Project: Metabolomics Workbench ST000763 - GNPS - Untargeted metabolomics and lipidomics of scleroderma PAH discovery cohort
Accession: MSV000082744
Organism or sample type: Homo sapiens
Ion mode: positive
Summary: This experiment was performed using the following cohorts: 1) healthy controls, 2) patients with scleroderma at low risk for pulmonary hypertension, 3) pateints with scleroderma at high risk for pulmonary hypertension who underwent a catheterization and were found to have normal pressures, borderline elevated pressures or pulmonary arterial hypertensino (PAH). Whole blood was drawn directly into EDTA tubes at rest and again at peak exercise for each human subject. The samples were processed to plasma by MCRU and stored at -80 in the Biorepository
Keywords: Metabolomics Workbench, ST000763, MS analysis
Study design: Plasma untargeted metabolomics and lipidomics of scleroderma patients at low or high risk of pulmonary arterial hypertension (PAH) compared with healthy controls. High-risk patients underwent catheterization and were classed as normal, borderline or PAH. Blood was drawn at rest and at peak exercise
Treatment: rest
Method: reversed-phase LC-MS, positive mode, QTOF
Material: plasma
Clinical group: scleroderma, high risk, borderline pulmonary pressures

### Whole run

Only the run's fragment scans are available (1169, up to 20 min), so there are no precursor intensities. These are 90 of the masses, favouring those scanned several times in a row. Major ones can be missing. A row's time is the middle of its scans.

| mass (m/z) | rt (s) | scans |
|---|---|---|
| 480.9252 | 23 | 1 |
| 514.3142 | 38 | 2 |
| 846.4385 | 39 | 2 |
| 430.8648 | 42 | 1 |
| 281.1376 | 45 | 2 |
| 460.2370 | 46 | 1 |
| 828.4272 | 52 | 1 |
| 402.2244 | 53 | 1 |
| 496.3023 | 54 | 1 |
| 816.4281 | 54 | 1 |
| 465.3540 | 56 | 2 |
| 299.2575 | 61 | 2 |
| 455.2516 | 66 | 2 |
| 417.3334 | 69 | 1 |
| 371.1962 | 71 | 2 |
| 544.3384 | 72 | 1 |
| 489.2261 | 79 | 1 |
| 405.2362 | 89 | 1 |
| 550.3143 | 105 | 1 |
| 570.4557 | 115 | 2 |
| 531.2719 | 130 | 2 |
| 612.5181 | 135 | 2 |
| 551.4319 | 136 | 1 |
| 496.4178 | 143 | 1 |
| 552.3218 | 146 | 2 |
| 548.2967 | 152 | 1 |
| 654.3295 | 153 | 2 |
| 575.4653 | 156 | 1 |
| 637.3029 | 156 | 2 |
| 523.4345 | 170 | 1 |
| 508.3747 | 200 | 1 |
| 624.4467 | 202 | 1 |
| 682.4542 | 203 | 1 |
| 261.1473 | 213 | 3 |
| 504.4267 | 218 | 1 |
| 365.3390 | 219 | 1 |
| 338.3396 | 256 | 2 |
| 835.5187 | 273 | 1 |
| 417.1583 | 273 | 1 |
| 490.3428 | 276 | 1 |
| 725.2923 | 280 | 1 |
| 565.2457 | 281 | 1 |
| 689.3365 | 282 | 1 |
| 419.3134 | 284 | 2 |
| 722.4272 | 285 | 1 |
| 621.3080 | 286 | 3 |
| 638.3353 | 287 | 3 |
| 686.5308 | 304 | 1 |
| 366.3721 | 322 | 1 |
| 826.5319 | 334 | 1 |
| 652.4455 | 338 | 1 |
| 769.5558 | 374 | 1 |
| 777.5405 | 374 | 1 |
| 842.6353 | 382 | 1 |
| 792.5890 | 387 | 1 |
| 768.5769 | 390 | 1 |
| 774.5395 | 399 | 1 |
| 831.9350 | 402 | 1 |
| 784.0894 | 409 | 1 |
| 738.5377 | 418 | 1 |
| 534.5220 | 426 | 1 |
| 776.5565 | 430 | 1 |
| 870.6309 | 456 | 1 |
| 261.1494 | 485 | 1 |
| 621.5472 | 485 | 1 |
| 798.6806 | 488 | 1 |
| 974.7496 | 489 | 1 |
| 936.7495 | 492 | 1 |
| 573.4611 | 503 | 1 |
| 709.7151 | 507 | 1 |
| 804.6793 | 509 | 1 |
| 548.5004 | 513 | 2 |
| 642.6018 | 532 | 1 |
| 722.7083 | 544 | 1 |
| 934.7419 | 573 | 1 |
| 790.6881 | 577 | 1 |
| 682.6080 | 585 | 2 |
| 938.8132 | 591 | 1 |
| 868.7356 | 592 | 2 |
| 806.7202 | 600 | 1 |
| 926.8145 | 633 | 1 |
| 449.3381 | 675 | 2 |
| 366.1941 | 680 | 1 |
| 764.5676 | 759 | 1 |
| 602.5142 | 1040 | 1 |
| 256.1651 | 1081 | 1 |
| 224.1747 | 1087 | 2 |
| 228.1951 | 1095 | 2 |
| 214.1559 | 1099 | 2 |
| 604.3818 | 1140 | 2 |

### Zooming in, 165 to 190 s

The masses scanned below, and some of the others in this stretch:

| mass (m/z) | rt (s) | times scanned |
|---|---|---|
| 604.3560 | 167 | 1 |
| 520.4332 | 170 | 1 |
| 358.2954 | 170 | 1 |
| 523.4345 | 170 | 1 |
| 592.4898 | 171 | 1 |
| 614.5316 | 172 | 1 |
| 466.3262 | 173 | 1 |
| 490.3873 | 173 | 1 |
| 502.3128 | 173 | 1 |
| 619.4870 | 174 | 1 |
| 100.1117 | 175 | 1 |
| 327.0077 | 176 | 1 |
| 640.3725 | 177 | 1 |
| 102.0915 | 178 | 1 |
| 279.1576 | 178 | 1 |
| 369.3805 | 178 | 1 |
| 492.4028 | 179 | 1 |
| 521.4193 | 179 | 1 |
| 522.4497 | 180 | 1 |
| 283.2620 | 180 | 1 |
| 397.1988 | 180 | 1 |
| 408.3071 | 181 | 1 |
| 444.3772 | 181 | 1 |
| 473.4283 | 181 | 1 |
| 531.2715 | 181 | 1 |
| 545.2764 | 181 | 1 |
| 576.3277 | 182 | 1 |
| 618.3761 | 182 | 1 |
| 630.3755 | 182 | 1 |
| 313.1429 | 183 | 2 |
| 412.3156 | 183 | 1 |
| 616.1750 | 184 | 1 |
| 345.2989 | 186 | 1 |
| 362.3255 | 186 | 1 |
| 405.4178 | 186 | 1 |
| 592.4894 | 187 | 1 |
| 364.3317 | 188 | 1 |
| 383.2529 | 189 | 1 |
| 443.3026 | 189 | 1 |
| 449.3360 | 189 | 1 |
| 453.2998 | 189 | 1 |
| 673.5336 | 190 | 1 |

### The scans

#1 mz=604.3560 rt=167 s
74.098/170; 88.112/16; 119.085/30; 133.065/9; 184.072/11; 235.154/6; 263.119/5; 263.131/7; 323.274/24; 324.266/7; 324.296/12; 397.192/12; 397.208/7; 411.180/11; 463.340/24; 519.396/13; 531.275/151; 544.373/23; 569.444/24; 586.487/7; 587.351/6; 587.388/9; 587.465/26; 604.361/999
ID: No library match. Formula: undetermined. Mass differences fit C2H8NO4P to 463.340. By mass alone: 119.085 C9H11+, 88.112 C5H14N+.

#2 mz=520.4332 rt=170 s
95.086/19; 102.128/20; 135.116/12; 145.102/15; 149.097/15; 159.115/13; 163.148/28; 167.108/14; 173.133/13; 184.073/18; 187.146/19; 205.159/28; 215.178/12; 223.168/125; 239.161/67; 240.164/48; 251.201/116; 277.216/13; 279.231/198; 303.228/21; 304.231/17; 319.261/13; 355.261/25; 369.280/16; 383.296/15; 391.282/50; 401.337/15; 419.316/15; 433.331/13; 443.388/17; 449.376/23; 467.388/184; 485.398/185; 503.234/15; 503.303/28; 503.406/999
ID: Formula C32H54O4 ([M+NH4]+), rings plus double bonds: 6. No structure assigned.
Annotated peaks:
223.168 C14H23O2+
251.201 C16H27O2+
279.231 C18H31O2+
467.388 C32H51O2+ (loss of 2 H2O + NH3)
485.398 C32H53O3+ (loss of H2O + NH3)
503.406 C32H55O4+ (loss of NH3)

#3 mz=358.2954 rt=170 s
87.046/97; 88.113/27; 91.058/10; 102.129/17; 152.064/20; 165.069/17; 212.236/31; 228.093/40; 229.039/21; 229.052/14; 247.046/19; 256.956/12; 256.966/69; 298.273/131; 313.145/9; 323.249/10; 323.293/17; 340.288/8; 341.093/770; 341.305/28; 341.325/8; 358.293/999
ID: Tentative composition C20H40NO4+. This spectrum alone may not be enough to confirm it.

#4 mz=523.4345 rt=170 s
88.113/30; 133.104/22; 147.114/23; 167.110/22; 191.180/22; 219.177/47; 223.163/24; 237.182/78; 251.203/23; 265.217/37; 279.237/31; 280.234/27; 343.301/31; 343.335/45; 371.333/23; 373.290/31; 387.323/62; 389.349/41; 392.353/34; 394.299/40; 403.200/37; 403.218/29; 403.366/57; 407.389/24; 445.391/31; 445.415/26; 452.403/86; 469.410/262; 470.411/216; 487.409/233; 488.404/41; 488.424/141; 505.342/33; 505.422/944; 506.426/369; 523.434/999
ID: Tentative composition C32H59O5+. This scan alone may not settle the call. Confidence 0.72.
Annotated peaks:
343.335 C25H43+
470.411 C32H54O2+•
488.424 C32H56O3+•
505.422 C32H57O4+ (loss of H2O)
523.434 C32H59O5+ (precursor)

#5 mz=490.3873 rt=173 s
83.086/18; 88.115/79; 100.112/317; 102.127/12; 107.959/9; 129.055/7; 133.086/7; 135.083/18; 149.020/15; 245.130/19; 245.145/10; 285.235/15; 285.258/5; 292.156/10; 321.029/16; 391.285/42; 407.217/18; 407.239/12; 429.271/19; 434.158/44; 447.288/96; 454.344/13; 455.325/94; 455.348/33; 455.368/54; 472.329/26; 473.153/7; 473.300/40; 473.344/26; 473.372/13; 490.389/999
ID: Tentative composition C30H52NO4+.

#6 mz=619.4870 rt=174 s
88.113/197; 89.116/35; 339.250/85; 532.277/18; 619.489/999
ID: Tentative composition C36H68NaO6+. This scan alone may not settle the call.

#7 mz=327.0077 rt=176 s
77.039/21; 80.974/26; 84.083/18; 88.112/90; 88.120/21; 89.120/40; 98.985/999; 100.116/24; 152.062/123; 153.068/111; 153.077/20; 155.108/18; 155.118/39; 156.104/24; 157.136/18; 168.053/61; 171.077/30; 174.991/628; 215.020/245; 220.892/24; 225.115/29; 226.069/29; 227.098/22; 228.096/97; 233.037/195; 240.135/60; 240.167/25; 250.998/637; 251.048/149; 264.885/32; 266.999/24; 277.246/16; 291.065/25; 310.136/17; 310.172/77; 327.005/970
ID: Tentative composition C9H19Cl3O4P+. This scan alone may not settle the call.

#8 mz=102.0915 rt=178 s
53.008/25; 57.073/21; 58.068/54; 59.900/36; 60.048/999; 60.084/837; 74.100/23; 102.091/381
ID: Tentative composition C5H12NO+.

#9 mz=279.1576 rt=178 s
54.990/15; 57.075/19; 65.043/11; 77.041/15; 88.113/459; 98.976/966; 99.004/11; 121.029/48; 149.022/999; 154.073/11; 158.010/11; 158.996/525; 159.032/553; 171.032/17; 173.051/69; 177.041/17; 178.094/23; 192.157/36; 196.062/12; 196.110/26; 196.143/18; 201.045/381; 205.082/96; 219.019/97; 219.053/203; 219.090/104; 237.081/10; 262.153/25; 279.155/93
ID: Reads as calcium adduct ion (CaC10H27N2O4+). Confidence 0.73.

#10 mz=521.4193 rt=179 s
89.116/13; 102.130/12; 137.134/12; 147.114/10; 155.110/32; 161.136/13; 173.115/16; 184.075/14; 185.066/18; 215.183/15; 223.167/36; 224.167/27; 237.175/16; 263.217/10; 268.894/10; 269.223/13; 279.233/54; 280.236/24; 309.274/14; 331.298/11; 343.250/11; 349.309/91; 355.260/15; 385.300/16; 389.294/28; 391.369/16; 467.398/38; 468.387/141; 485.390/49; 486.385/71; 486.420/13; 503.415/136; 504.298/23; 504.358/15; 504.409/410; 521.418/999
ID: Tentative composition C32H57O5+.

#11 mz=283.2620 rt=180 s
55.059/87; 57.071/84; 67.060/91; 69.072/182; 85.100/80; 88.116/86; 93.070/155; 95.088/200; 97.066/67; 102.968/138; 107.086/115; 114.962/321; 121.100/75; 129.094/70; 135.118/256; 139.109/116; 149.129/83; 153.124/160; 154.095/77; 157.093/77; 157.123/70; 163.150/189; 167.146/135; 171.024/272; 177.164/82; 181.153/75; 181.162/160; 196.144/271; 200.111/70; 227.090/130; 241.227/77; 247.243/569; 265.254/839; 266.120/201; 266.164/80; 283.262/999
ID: Ion formula C18H35O2+; adduct and structure open.

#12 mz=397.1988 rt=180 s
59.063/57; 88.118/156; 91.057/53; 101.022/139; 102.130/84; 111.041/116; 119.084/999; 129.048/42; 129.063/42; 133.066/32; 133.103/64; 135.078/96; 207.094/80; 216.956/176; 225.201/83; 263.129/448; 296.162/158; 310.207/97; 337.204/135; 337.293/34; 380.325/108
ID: Tentative composition C24H29O5+. This scan alone may not settle the call.

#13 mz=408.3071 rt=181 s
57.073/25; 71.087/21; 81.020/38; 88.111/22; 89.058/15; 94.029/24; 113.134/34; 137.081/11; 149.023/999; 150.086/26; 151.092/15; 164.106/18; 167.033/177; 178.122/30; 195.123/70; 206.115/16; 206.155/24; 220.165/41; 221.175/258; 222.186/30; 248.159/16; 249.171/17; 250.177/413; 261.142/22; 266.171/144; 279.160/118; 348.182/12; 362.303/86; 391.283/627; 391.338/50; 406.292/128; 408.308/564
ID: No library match. Formula candidates: C22H43NNaO4+, score 0.10. Mass differences fit NH3 to 391.283.

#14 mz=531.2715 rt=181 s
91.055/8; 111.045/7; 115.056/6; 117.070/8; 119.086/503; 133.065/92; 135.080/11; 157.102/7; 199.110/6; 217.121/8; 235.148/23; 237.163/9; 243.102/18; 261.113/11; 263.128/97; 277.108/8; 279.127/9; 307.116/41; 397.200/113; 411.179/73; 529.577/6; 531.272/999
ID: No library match. Formula candidates: C33H39O6+, score 0.50; C25H43N2O8S+, score 0.10. Assuming C33H39O6+: peaks explained: 411.179 C24H27O6+, 397.200 C24H29O5+, 307.116 C16H19O6+, 263.128 C15H19O4+, 235.148 C18H19+, 133.065 C9H9O+, 119.086 C9H11+.

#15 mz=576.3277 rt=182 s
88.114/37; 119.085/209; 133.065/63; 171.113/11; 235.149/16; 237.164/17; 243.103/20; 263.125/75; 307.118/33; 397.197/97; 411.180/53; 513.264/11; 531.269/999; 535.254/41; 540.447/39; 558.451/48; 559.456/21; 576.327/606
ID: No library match. Formula candidates: C28H51NO9P+, score 0.63; C33H47NNaO6+, score 0.08. The first would be C28H50NO9P as [M+H]+. Assuming C28H51NO9P+: assigned product ions: 531.269 C26H44O9P+, 411.180 C17H32O9P+, 397.197 C17H34O8P+, 133.065 C9H9O+, 119.085 C9H11+. Mass differences fit C2H7N to 531.269.

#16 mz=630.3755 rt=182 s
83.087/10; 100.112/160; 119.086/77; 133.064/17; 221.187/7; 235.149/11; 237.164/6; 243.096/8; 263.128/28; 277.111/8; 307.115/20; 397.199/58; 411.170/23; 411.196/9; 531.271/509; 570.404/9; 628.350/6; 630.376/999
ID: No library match. Formula: undetermined. By mass alone: 119.086 C9H11+, 100.112 C6H14N+.

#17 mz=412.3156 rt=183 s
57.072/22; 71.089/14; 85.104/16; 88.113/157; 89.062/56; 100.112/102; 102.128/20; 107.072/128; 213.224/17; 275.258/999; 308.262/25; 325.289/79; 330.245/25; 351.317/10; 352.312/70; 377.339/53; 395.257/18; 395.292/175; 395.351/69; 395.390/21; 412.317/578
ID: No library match. Formula candidates: C22H42N3O4+, score 0.86. The first would be C22H41N3O4 as [M+H]+. Assuming C22H42N3O4+: peaks explained: 395.292 C22H39N2O4+, 275.258 C16H35O3+, 100.112 C6H14N+. Mass differences fit NH3 to 395.292.

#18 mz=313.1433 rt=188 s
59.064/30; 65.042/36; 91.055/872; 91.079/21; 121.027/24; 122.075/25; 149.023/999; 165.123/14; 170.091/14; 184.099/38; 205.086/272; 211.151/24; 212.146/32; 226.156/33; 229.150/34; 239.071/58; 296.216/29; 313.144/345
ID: Likely Benzyl butyl phthalate, CCCCOC(=O)c1ccccc1C(=O)OCc1ccccc1 or a close isomer (C19H20O4, [M+H]+). Confidence 0.81. Class: Benzene and substituted derivatives.
Annotated peaks:
91.055 C7H7+
149.023 C8H5O3+
205.086 C12H13O3+
239.071 C15H11O3+ (loss of C4H10O)
313.144 C19H21O4+ (precursor)
Structure candidates for C19H20O4 [M+H]+, most likely first:
Benzyl butyl phthalate, CCCCOC(=O)c1ccccc1C(=O)OCc1ccccc1 (0.45)
other (0.55)

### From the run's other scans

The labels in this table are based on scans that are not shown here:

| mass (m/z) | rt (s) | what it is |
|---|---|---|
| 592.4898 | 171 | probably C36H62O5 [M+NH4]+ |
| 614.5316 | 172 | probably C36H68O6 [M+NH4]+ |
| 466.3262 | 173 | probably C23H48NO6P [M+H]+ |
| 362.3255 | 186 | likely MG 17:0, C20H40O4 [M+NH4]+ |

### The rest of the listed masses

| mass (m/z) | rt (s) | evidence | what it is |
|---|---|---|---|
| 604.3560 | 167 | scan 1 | no label |
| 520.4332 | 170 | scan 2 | probably C32H54O4 [M+NH4]+ |
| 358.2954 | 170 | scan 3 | tentatively C20H40NO4+ |
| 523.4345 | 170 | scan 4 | tentatively C32H59O5+ |
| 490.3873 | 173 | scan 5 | tentatively C30H52NO4+ |
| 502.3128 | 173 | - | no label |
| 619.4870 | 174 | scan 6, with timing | probably [M+Na]+ of the molecule that gives 614.5316 (C36H68O6) |
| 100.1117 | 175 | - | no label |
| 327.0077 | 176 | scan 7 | tentatively C9H19Cl3O4P+ |
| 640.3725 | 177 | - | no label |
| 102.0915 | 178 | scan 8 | tentatively C5H12NO+ |
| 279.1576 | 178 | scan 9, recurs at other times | probably a calcium adduct ion (perhaps background, or a peak's tail) |
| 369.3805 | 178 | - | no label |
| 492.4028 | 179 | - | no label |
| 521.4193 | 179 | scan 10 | tentatively C32H57O5+ |
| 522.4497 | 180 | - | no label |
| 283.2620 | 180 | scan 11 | probably C18H35O2+ |
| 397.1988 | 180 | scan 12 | tentatively C24H29O5+ |
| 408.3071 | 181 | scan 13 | no label |
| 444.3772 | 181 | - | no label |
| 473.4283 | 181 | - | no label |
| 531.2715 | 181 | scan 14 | no label |
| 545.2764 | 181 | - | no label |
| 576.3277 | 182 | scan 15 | no label |
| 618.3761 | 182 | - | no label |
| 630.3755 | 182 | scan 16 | no label |
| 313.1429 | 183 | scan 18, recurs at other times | likely Benzyl butyl phthalate or an isomer, C19H20O4 [M+H]+, usually a lab contaminant (perhaps background, or a peak's tail) |
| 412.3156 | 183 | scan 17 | no label |
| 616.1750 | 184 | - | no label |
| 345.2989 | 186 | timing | probably [M+H]+ of the molecule that gives 362.3255 (likely MG 17:0) |
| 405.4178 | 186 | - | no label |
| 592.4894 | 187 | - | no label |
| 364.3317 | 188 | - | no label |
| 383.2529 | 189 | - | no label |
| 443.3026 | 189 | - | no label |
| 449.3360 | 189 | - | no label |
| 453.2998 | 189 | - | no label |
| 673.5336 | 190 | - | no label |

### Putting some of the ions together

- At 172 s, 2 masses probably come from one molecule, C36H68O6: 614.5316 [M+NH4]+ and 619.4870 [M+Na]+.
- At 186 s, 2 masses probably come from one molecule, likely MG 17:0 (C20H40O4): 362.3255 [M+NH4]+ and 345.2989 [M+H]+.